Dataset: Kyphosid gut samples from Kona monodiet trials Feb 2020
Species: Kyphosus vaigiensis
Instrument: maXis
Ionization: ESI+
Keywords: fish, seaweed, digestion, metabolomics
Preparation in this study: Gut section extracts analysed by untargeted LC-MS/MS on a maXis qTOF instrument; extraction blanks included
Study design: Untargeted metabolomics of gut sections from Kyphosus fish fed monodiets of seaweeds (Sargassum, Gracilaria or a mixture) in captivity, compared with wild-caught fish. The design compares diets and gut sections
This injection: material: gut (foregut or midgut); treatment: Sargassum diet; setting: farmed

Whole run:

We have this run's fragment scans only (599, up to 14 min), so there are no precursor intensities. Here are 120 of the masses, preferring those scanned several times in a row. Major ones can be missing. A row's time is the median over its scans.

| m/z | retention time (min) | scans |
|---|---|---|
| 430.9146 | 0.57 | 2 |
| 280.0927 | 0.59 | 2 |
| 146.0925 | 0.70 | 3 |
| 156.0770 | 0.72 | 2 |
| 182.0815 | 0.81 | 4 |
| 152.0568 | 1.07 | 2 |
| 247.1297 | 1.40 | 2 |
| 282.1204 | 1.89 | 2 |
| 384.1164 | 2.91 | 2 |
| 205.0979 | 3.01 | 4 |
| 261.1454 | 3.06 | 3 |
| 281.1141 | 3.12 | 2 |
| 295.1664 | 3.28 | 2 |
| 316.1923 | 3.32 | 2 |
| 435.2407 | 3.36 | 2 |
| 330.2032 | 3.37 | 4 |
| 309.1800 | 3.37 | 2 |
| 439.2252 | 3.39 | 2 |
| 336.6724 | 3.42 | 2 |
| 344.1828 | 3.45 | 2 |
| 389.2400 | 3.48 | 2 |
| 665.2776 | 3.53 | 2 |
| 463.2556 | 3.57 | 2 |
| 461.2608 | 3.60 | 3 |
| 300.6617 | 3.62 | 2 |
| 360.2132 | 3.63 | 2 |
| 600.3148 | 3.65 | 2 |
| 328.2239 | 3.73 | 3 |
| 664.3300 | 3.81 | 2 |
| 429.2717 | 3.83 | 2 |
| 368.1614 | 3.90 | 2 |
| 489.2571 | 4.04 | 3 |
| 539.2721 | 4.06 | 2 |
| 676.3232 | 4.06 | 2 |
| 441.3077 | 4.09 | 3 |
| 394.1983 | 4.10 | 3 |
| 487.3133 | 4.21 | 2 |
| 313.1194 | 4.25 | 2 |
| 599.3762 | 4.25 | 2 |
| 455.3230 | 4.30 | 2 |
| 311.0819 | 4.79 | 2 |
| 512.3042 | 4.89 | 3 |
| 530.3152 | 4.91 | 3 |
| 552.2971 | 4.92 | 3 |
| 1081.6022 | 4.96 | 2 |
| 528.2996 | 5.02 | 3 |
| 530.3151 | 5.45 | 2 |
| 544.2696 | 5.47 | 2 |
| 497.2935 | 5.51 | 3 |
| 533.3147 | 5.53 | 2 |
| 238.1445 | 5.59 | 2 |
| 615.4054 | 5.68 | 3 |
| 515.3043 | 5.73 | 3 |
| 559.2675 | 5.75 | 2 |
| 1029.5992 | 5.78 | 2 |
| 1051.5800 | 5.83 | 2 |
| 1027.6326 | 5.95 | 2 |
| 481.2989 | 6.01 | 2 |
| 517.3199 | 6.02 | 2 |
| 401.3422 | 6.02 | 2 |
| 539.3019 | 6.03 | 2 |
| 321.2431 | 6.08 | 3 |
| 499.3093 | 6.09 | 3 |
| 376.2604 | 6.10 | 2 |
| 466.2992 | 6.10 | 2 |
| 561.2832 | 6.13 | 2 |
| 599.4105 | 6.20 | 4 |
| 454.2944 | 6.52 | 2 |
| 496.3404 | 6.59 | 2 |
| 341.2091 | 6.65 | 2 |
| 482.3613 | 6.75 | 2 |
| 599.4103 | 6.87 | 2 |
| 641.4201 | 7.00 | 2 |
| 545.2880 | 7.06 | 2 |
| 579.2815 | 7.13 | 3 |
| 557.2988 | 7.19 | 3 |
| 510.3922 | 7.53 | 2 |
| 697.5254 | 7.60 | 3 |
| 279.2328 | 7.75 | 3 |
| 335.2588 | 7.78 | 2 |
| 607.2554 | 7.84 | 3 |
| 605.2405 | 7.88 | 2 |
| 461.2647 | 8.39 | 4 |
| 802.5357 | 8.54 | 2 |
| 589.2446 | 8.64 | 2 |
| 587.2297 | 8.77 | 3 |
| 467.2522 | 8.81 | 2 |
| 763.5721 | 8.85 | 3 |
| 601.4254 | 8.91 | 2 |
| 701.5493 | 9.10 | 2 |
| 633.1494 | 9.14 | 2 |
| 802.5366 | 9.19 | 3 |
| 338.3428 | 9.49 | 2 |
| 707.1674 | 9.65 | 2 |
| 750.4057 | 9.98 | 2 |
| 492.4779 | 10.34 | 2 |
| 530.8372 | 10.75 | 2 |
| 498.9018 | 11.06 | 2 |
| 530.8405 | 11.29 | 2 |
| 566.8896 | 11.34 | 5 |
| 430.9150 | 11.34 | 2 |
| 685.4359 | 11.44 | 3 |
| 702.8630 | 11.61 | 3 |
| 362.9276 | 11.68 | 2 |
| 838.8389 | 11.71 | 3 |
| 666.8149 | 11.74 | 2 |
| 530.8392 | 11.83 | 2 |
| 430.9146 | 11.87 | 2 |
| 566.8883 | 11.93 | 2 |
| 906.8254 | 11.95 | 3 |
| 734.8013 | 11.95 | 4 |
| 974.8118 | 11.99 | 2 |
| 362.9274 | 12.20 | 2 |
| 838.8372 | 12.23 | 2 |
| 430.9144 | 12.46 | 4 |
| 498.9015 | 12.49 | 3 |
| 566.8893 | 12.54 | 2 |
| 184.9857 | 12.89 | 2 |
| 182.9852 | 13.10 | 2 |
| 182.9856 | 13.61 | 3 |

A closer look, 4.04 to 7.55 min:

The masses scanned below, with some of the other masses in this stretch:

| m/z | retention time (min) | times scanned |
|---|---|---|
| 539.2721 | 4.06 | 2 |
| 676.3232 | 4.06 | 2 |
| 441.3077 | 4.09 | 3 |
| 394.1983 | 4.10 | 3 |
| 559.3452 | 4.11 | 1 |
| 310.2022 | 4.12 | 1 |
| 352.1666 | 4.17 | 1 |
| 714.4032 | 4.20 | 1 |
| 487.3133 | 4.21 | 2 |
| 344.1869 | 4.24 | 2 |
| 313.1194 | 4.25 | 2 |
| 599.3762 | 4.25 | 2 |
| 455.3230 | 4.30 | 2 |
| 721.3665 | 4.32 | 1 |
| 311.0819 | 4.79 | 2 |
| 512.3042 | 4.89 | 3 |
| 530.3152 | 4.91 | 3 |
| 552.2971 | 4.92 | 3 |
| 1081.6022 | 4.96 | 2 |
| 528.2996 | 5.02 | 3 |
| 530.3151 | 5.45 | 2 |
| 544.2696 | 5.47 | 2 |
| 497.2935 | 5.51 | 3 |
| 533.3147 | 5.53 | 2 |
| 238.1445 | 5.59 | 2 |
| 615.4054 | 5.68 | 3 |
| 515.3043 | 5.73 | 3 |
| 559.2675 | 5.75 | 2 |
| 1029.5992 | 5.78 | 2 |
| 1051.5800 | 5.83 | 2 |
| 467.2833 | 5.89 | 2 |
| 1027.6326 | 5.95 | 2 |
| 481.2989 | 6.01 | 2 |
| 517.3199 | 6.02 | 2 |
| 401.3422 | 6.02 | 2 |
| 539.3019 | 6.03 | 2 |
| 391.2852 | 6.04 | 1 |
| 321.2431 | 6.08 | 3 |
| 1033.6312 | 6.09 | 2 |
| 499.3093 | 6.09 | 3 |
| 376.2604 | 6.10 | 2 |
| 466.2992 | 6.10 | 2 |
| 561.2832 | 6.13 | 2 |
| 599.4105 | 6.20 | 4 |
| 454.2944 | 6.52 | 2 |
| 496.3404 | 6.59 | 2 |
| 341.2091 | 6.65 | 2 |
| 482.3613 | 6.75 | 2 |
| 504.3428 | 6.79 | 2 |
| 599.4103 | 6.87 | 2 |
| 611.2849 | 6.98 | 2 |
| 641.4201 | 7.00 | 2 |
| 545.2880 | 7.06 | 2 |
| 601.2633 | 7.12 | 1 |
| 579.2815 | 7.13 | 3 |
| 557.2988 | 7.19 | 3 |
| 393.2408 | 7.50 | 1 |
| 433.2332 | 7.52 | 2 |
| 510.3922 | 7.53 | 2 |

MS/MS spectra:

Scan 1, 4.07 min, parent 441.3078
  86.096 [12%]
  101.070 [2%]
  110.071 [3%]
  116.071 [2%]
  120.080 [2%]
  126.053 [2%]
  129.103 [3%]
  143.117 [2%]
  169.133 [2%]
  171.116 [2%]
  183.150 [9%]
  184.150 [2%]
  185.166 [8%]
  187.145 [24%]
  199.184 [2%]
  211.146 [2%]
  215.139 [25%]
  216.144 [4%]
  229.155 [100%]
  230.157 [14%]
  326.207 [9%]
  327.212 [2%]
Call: Likely formula C22H40N4O5 ([M+H]+, ion C22H41N4O5+). (p = 0.95).
Fragment ions:
  326.207 = C16H28N3O4+
  229.155 = C11H21N2O3+
  215.139 = C10H19N2O3+
  183.150 = C10H19N2O+
  86.096 = C5H12N+

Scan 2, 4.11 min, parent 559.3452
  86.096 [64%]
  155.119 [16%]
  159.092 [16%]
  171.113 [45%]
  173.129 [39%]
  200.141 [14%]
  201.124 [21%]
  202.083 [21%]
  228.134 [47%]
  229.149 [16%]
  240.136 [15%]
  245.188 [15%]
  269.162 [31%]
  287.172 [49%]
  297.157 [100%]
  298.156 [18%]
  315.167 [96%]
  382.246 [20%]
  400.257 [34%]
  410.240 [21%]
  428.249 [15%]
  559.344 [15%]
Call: Likely formula C25H46N6O8 ([M+H]+, ion C25H47N6O8+). (p = 0.95).
Fragment ions:
  559.344 = C25H47N6O8+ precursor
  428.249 = C19H34N5O6+
  410.240 = C19H32N5O5+
  400.257 = C20H36N2O6+•
  298.156 = C19H22O3+•
  245.188 = C15H23N3+•
  228.134 = C10H18N3O3+
  202.083 = C7H12N3O4+
  173.129 = C8H17N2O2+
  171.113 = C8H15N2O2+
  159.092 = C10H11N2+
  155.119 = C8H15N2O+
  86.096 = C5H12N+

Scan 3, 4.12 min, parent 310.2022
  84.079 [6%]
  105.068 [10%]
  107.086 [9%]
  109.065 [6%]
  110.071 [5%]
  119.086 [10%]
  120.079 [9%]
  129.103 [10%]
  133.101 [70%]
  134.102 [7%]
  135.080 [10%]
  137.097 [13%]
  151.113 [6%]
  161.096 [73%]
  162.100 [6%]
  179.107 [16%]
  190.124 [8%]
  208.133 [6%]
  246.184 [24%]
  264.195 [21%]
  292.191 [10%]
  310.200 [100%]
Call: Ion formula C17H28NO4+; adduct and structure open. (p = 1.00).
Fragment ions:
  310.200 = C17H28NO4+ precursor
  292.191 = C17H26NO3+ loss of H2O
  264.195 = C16H26NO2+ loss of CH2O2
  246.184 = C16H24NO+ loss of CH2O2 + H2O
  208.133 = C12H18NO2+
  179.107 = C11H15O2+
  161.096 = C11H13O+
  135.080 = C9H11O+
  133.101 = C10H13+
  119.086 = C9H11+
  109.065 = C7H9O+

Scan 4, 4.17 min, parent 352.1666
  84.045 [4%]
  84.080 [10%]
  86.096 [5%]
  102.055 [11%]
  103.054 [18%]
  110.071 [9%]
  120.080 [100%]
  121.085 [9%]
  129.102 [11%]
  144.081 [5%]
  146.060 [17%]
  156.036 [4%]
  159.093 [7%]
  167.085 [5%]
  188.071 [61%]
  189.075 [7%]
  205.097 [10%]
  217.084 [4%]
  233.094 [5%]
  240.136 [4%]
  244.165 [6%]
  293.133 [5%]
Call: C20H21N3O3, [M+H]+: H-phe-trp-oh or an isomer (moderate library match). NC(Cc1ccccc1)C(=O)NC(Cc1c[nH]c2ccccc12)C(=O)O.
Fragment ions:
  205.097 = C11H13N2O2+
  188.071 = C11H10NO2+
  146.060 = C9H8NO+
  144.081 = C10H10N+
  129.102 = C6H13N2O+
  120.080 = C8H10N+
  110.071 = C5H8N3+
  103.054 = C8H7+
  86.096 = C5H12N+
  84.080 = C5H10N+
  84.045 = C4H6NO+

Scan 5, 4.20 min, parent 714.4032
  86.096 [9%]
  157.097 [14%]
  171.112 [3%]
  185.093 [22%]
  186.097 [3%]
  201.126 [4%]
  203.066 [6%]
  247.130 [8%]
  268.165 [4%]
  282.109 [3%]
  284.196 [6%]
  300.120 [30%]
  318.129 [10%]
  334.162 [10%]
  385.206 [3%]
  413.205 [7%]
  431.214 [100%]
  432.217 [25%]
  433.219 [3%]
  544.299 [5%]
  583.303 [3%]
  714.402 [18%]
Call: Likely formula C32H55N7O11 ([M+H]+, ion C32H56N7O11+). (p = 0.93).
Fragment ions:
  714.402 = C32H56N7O11+ precursor
  334.162 = C14H20N7O3+
  300.120 = C13H14N7O2+
  284.196 = C14H26N3O3+
  268.165 = C13H22N3O3+
  247.130 = C11H15N6O+
  203.066 = C7H11N2O5+
  157.097 = C7H13N2O2+
  86.096 = C5H12N+

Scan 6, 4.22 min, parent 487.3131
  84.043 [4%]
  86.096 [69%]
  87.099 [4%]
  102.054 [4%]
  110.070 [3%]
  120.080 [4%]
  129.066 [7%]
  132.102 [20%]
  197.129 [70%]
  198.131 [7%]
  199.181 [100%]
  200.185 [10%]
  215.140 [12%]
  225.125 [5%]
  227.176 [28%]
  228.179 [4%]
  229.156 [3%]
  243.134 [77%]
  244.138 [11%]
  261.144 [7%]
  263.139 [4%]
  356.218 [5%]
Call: Likely formula C23H42N4O7 ([M+H]+, ion C23H43N4O7+). (p = 0.99).
Fragment ions:
  356.218 = C17H30N3O5+
  261.144 = C11H21N2O5+
  243.134 = C11H19N2O4+
  215.140 = C10H19N2O3+
  199.181 = C11H23N2O+
  197.129 = C10H17N2O2+
  132.102 = C6H14NO2+
  129.066 = C5H9N2O2+
  120.080 = C8H10N+
  102.054 = C4H8NO2+
  86.096 = C5H12N+

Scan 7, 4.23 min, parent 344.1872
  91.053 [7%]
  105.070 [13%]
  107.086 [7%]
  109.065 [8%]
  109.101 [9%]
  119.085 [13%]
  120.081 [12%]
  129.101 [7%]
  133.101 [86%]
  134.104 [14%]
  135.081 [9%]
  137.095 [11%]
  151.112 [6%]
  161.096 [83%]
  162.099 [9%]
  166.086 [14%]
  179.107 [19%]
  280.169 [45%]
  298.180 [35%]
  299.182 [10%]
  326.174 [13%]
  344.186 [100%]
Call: Ion formula C20H26NO4+; adduct and structure open. (p = 0.99).
Fragment ions:
  344.186 = C20H26NO4+ precursor
  326.174 = C20H24NO3+ loss of H2O
  298.180 = C19H24NO2+ loss of CH2O2
  280.169 = C19H22NO+ loss of CH2O2 + H2O
  166.086 = C9H12NO2+
  161.096 = C11H13O+
  151.112 = C10H15O+
  135.081 = C9H11O+
  133.101 = C10H13+
  120.081 = C8H10N+
  119.085 = C9H11+
  109.101 = C8H13+
  109.065 = C7H9O+
  107.086 = C8H11+
  105.070 = C8H9+
  91.053 = C7H7+

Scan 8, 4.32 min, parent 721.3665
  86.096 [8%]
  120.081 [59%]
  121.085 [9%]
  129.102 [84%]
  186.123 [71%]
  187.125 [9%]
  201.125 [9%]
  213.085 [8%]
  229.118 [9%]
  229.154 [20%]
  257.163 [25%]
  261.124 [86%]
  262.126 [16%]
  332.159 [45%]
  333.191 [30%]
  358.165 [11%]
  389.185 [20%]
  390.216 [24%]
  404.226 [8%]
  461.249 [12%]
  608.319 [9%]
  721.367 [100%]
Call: Likely formula C36H48N8O8 ([M+H]+, ion C36H49N8O8+). (p = 0.90).
Fragment ions:
  721.367 = C36H49N8O8+ precursor
  461.249 = C22H33N6O5+
  389.185 = C24H25N2O3+
  332.159 = C17H22N3O4+
  261.124 = C14H17N2O3+
  229.154 = C11H21N2O3+
  186.123 = C8H16N3O2+
  129.102 = C6H13N2O+
  120.081 = C8H10N+
  86.096 = C5H12N+

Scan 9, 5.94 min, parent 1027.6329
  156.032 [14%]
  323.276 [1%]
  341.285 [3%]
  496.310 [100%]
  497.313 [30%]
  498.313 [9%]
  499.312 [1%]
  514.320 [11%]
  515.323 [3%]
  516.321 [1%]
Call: Best ion formula, uncertain: C54H95N2O12S2+. This ion alone may not settle the call. (p = 0.84).
Fragment ions:
  156.032 = C3H10NO4S+

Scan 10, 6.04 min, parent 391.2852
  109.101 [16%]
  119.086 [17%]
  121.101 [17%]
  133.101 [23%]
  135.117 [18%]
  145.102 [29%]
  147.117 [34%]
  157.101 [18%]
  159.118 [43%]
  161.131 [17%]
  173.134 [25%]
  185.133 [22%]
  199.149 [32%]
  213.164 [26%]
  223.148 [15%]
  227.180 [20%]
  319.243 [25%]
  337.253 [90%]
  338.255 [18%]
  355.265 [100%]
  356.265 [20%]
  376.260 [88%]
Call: Likely formula C24H38O4 ([M+H]+, ion C24H39O4+). (p = 0.75). Likely class: Steroids and steroid derivatives.
Fragment ions:
  376.260 = C23H36O4+•
  337.253 = C24H33O+ loss of 3 H2O
  227.180 = C17H23+
  213.164 = C16H21+
  185.133 = C14H17+
  161.131 = C12H17+
  159.118 = C12H15+
  157.101 = C12H13+
  147.117 = C11H15+
  145.102 = C11H13+
  135.117 = C10H15+
  133.101 = C10H13+
  121.101 = C9H13+
  119.086 = C9H11+
  109.101 = C8H13+
Ranked candidates for C24H38O4 [M+H]+:
  0.06 3beta,6beta-Dihydroxychol-4-en-24-oic Acid, CC(CCC(=O)O)C1CCC2C3CC(O)C4=CC(O)CCC4(C)C3CCC12C
  0.06 3beta,7beta-Dihydroxychol-5-en-24-oic Acid, CC(CCC(=O)O)C1CCC2C3C(O)C=C4CC(O)CCC4(C)C3CCC12C
  0.88 other

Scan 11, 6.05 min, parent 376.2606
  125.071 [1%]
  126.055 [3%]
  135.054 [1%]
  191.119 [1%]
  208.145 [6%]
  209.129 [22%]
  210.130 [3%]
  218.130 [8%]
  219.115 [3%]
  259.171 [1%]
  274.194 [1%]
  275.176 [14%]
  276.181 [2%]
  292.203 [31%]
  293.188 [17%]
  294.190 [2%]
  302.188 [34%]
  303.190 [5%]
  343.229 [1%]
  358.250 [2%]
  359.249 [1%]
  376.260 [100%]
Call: [M+H]+ of C21H33N3O3, probably CC(C)(C)C(=O)Nc1cc(NC(=O)C(C)(C)C)cc(NC(=O)C(C)(C)C)c1. (p = 0.71).
Fragment ions:
  376.260 = C21H34N3O3+ precursor
  302.188 = C19H26O3+•
  293.188 = C19H23N3+•
  275.176 = C16H23N2O2+ (*c1cc(NC(=O)C(C)(C)C)cc(NC(=O)C(C)(C)C)c1)
  218.130 = C14H18O2+•
  209.129 = C11H17N2O2+
  208.145 = C13H20O2+•
  191.119 = C11H15N2O+
  126.055 = C6H8NO2+
  125.071 = C6H9N2O+
Ranked candidates for C21H33N3O3 [M+H]+:
  0.71 CC(C)(C)C(=O)Nc1cc(NC(=O)C(C)(C)C)cc(NC(=O)C(C)(C)C)c1
  0.29 other

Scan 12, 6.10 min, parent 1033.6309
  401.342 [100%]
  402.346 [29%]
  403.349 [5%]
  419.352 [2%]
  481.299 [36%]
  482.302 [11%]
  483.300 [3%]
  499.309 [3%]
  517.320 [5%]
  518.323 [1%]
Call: Best ion formula, uncertain: C54H97O14S2+. (p = 0.74) Likely class: Steroids and steroid derivatives.

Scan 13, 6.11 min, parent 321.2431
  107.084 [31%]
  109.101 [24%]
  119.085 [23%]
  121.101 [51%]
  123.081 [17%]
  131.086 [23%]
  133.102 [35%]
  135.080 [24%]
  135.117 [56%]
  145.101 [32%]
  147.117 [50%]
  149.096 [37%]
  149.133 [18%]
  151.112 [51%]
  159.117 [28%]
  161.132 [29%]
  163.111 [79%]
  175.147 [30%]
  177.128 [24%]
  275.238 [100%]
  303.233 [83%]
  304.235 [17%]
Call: Ion formula C20H33O3+; adduct and structure open. (p = 1.00).
Fragment ions:
  177.128 = C12H17O+
  175.147 = C13H19+
  163.111 = C11H15O+
  161.132 = C12H17+
  159.117 = C12H15+
  151.112 = C10H15O+
  149.096 = C10H13O+
  147.117 = C11H15+
  145.101 = C11H13+
  135.117 = C10H15+
  135.080 = C9H11O+
  133.102 = C10H13+
  131.086 = C10H11+
  123.081 = C8H11O+
  121.101 = C9H13+
  119.085 = C9H11+
  109.101 = C8H13+

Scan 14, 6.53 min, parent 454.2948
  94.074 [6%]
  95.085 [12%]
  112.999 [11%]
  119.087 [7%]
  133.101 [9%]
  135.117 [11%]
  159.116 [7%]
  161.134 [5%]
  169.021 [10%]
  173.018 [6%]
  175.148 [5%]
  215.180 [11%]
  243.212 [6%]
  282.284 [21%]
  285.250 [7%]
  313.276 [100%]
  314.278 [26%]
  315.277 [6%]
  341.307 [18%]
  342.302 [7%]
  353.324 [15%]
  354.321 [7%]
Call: Ion formula C21H45NO7P+; adduct and structure open.

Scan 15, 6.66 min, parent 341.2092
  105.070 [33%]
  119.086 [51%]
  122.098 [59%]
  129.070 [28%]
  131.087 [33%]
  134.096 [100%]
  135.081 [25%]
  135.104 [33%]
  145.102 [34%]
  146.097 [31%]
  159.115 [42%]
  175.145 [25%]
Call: Ion formula C20H30NaO3+; adduct and structure open. A better scan would help confirm this. Much of the strong signal is not assigned to this ion.

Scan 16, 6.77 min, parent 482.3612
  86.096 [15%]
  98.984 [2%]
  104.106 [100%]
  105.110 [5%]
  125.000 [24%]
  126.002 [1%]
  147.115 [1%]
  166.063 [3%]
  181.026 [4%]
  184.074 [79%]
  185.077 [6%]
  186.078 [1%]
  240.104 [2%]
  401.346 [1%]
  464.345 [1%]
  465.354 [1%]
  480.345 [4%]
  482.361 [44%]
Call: Lipid LPC O-16:0 (C24H52NO6P, [M+H]+), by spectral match. The spectrum gives chain length, not branching or attachment site.
Fragment ions:
  482.361 = C24H53NO6P+ precursor
  184.074 = C5H15NO4P+
  166.063 = C5H13NO3P+
  125.000 = C2H6O4P+
  104.106 = C5H14NO+
  98.984 = H4O4P+
  86.096 = C5H12N+

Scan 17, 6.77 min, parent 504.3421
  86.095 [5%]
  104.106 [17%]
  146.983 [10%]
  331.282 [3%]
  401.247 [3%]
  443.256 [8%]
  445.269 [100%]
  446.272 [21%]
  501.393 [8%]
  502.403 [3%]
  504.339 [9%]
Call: Elutes with scan 16, and the two masses fit one molecule, C24H52NO6P, as [M+H]+ there and [M+Na]+ here. Tentatively the lipid LPC O-16:0 (C24H52NO6P, [M+Na]+). (p = 0.62).
Fragment ions:
  504.339 = C24H52NNaO6P+ precursor
  445.269 = C21H43NaO6P+ loss of C3H9N
  104.106 = C5H14NO+
  86.095 = C5H12N+

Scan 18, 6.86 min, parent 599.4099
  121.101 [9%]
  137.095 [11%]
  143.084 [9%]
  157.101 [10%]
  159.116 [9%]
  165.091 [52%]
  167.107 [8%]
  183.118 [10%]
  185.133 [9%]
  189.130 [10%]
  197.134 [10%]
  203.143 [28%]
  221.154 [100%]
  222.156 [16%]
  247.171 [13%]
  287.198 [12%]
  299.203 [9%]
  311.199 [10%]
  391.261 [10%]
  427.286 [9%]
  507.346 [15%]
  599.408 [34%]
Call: Best ion formula, uncertain: C40H55O4+.

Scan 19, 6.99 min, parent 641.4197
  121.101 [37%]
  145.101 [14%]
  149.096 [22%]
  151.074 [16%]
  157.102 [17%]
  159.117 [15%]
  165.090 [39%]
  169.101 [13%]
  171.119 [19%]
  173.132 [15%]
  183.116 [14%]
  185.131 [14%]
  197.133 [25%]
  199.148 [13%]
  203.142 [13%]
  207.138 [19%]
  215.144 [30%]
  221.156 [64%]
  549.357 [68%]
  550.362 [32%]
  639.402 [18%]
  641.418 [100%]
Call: Likely formula C42H56O5 ([M+H]+, ion C42H57O5+). A better scan would help confirm this. (p = 0.72).
Fragment ions:
  641.418 = C42H57O5+ precursor
  549.357 = C35H49O5+ loss of C7H8
  207.138 = C13H19O2+
  203.142 = C14H19O+
  199.148 = C15H19+
  185.131 = C14H17+
  183.116 = C14H15+
  173.132 = C13H17+
  169.101 = C13H13+
  165.090 = C10H13O2+
  159.117 = C12H15+
  157.102 = C12H13+
  149.096 = C10H13O+
  145.101 = C11H13+
  121.101 = C9H13+
Ranked candidates for C42H58O6 [M+H-H2O]+:
  0.18 Fucoxanthin, CC(=O)OC1CC(C)(C)C(=C=CC(C)=CC=CC(C)=CC=CC=C(C)C=CC=C(C)C(=O)CC23OC2(C)CC(O)CC3(C)C)C(C)(O)C1
  0.82 other

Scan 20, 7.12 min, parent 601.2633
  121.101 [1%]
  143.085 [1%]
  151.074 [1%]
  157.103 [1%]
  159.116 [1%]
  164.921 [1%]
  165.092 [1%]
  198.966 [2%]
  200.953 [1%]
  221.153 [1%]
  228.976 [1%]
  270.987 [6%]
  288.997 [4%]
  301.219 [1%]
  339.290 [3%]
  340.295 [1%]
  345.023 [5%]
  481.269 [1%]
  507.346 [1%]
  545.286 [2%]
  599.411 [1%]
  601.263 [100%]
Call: Best ion formula, uncertain: C30H42NaO11+. A better scan would help confirm this.

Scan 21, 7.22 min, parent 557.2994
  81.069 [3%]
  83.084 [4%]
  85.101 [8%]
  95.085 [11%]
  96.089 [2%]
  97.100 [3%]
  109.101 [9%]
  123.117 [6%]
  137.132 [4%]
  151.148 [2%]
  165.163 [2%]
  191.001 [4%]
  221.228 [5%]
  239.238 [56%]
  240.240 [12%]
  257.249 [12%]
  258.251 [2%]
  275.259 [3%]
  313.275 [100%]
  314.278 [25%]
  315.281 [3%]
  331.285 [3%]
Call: Tentatively the lipid SQMG 16:0 (C25H48O11S, [M+H]+). (p = 0.66).
Fragment ions:
  313.275 = C19H37O3+
  239.238 = C16H31O+
  123.117 = C9H15+
  109.101 = C8H13+
  95.085 = C7H11+
  85.101 = C6H13+

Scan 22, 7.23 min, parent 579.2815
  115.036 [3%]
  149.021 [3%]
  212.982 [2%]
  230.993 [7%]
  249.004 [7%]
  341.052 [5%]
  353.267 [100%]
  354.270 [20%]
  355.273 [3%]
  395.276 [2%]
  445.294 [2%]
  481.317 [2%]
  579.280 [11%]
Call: Elutes with scan 21, and together they fit one molecule, C25H48O11S, as [M+H]+ there and [M+Na]+ here. Likely the lipid SQMG 16:0 (C25H48O11S, [M+Na]+). (p = 0.75).
Fragment ions:
  579.280 = C25H48NaO11S+ precursor
  249.004 = C6H10NaO7S+
  230.993 = C6H8NaO6S+

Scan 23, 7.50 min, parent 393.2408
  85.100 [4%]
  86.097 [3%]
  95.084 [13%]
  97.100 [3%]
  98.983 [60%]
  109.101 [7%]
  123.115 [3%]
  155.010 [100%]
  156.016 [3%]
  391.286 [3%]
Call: Ion formula C19H38O6P+; adduct and structure open. (p = 0.99).
Fragment ions:
  155.010 = C3H8O5P+
  109.101 = C8H13+
  98.983 = H4O4P+
  95.084 = C7H11+
  85.100 = C6H13+

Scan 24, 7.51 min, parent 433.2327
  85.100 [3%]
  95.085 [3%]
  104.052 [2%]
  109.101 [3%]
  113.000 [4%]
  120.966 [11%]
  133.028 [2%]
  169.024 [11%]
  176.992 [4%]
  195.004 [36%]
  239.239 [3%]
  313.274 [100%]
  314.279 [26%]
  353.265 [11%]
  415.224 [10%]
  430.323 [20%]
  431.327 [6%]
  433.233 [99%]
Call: Ion formula C19H39NaO7P+; adduct and structure open.

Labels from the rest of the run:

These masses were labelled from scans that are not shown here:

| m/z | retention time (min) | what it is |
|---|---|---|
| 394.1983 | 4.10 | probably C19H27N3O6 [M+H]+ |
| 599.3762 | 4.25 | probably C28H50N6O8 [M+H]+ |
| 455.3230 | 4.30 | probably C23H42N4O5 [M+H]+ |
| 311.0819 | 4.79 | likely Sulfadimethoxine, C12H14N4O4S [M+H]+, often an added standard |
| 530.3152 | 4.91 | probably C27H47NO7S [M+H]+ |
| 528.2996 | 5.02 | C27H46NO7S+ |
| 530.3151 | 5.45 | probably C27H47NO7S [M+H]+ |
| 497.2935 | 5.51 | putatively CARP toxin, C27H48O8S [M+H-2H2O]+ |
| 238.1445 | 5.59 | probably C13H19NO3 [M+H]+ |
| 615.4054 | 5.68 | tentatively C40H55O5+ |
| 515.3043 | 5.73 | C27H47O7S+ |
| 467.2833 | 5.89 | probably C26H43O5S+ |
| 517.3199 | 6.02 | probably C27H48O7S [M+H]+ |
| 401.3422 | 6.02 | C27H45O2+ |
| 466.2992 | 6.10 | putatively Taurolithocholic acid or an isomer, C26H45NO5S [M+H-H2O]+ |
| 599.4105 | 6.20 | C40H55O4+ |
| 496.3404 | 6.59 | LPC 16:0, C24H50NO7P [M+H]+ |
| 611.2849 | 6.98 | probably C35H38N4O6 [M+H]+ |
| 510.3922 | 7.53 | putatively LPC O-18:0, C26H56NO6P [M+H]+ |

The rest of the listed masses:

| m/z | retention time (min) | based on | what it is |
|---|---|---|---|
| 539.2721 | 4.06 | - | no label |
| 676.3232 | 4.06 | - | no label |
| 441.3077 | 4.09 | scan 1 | probably C22H40N4O5 [M+H]+ |
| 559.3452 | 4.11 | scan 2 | probably C25H46N6O8 [M+H]+ |
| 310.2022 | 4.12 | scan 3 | C17H28NO4+ |
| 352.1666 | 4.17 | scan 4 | tentatively H-phe-trp-oh or an isomer, C20H21N3O3 [M+H]+ |
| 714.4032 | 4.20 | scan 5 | probably C32H55N7O11 [M+H]+ |
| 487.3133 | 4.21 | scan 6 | probably C23H42N4O7 [M+H]+ |
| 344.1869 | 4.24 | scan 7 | C20H26NO4+ |
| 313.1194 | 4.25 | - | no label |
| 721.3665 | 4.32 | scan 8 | probably C36H48N8O8 [M+H]+ |
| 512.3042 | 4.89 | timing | probably [M+H-H2O]+ of the molecule that gives 530.3152 (C27H47NO7S) |
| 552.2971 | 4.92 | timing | probably [M+Na]+ of the molecule that gives 530.3152 (C27H47NO7S) |
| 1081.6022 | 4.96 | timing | probably [2M+Na]+ of the molecule that gives 530.3152 (C27H47NO7S) |
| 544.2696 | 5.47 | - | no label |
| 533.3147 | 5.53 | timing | probably [M+H]+ of the molecule that gives 497.2935 (putatively CARP toxin) |
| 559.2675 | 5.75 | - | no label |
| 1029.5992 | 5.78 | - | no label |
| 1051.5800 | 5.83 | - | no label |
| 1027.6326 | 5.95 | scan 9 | tentatively C54H95N2O12S2+ |
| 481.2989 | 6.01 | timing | probably [M+H-2H2O]+ of the molecule that gives 517.3199 (C27H48O7S) |
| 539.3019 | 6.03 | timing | probably [M+Na]+ of the molecule that gives 517.3199 (C27H48O7S) |
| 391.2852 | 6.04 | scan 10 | probably C24H38O4 [M+H]+ |
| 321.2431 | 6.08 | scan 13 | C20H33O3+ |
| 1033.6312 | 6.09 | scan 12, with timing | probably [2M+H]+ of the molecule that gives 517.3199 (C27H48O7S) |
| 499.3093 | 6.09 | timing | probably [M+H-H2O]+ of the molecule that gives 517.3199 (C27H48O7S) |
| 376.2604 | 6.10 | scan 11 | likely CC(C)(C)C(=O)Nc1cc(NC(=O)C(C)(C)C)cc(NC(=O)C(C)(C)C)c1, C21H33N3O3 [M+H]+, usually a lab contaminant |
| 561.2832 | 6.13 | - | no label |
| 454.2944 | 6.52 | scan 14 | probably C21H45NO7P+ |
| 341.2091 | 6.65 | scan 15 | probably C20H30NaO3+ (the spectrum may be mixed) |
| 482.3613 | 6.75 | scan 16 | putatively LPC O-16:0, C24H52NO6P [M+H]+ |
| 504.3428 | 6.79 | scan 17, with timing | probably [M+Na]+ of the molecule that gives 482.3613 (putatively LPC O-16:0) |
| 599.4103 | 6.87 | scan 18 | tentatively C40H55O4+ |
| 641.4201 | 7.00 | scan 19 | probably C42H56O5 [M+H]+ |
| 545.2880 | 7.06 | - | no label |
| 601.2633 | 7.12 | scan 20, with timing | tentatively C30H42NaO11+, though it may just be [M+2Na-H]+ of the molecule that gives 579.2815 (likely SQMG 16:0) |
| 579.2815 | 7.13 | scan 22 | likely SQMG 16:0, C25H48O11S [M+Na]+ |
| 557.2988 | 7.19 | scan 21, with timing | probably [M+H]+ of the molecule that gives 579.2815 (likely SQMG 16:0) |
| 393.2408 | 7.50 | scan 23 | C19H38O6P+ |
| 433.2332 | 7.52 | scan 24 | probably C19H39NaO7P+ |

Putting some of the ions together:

- At 4.91 min, 4 masses probably come from one molecule, C27H47NO7S: 530.3152 [M+H]+, 552.2971 [M+Na]+, 512.3042 [M+H-H2O]+ and 1081.6022 [2M+Na]+.
- At 5.51 min, 2 masses probably come from one molecule, putatively CARP toxin (C27H48O8S): 497.2935 [M+H-2H2O]+ and 533.3147 [M+H]+.
- At 6.02 min, 5 masses probably come from one molecule, C27H48O7S: 517.3199 [M+H]+, 539.3019 [M+Na]+, 499.3093 [M+H-H2O]+, 481.2989 [M+H-2H2O]+ and 1033.6312 [2M+H]+.
- At 6.75 min, 2 masses probably come from one molecule, putatively LPC O-16:0 (C24H52NO6P): 482.3613 [M+H]+ and 504.3428 [M+Na]+.
- At 7.13 min, 2 masses probably come from one molecule, likely SQMG 16:0 (C25H48O11S): 579.2815 [M+Na]+ and 557.2988 [M+H]+.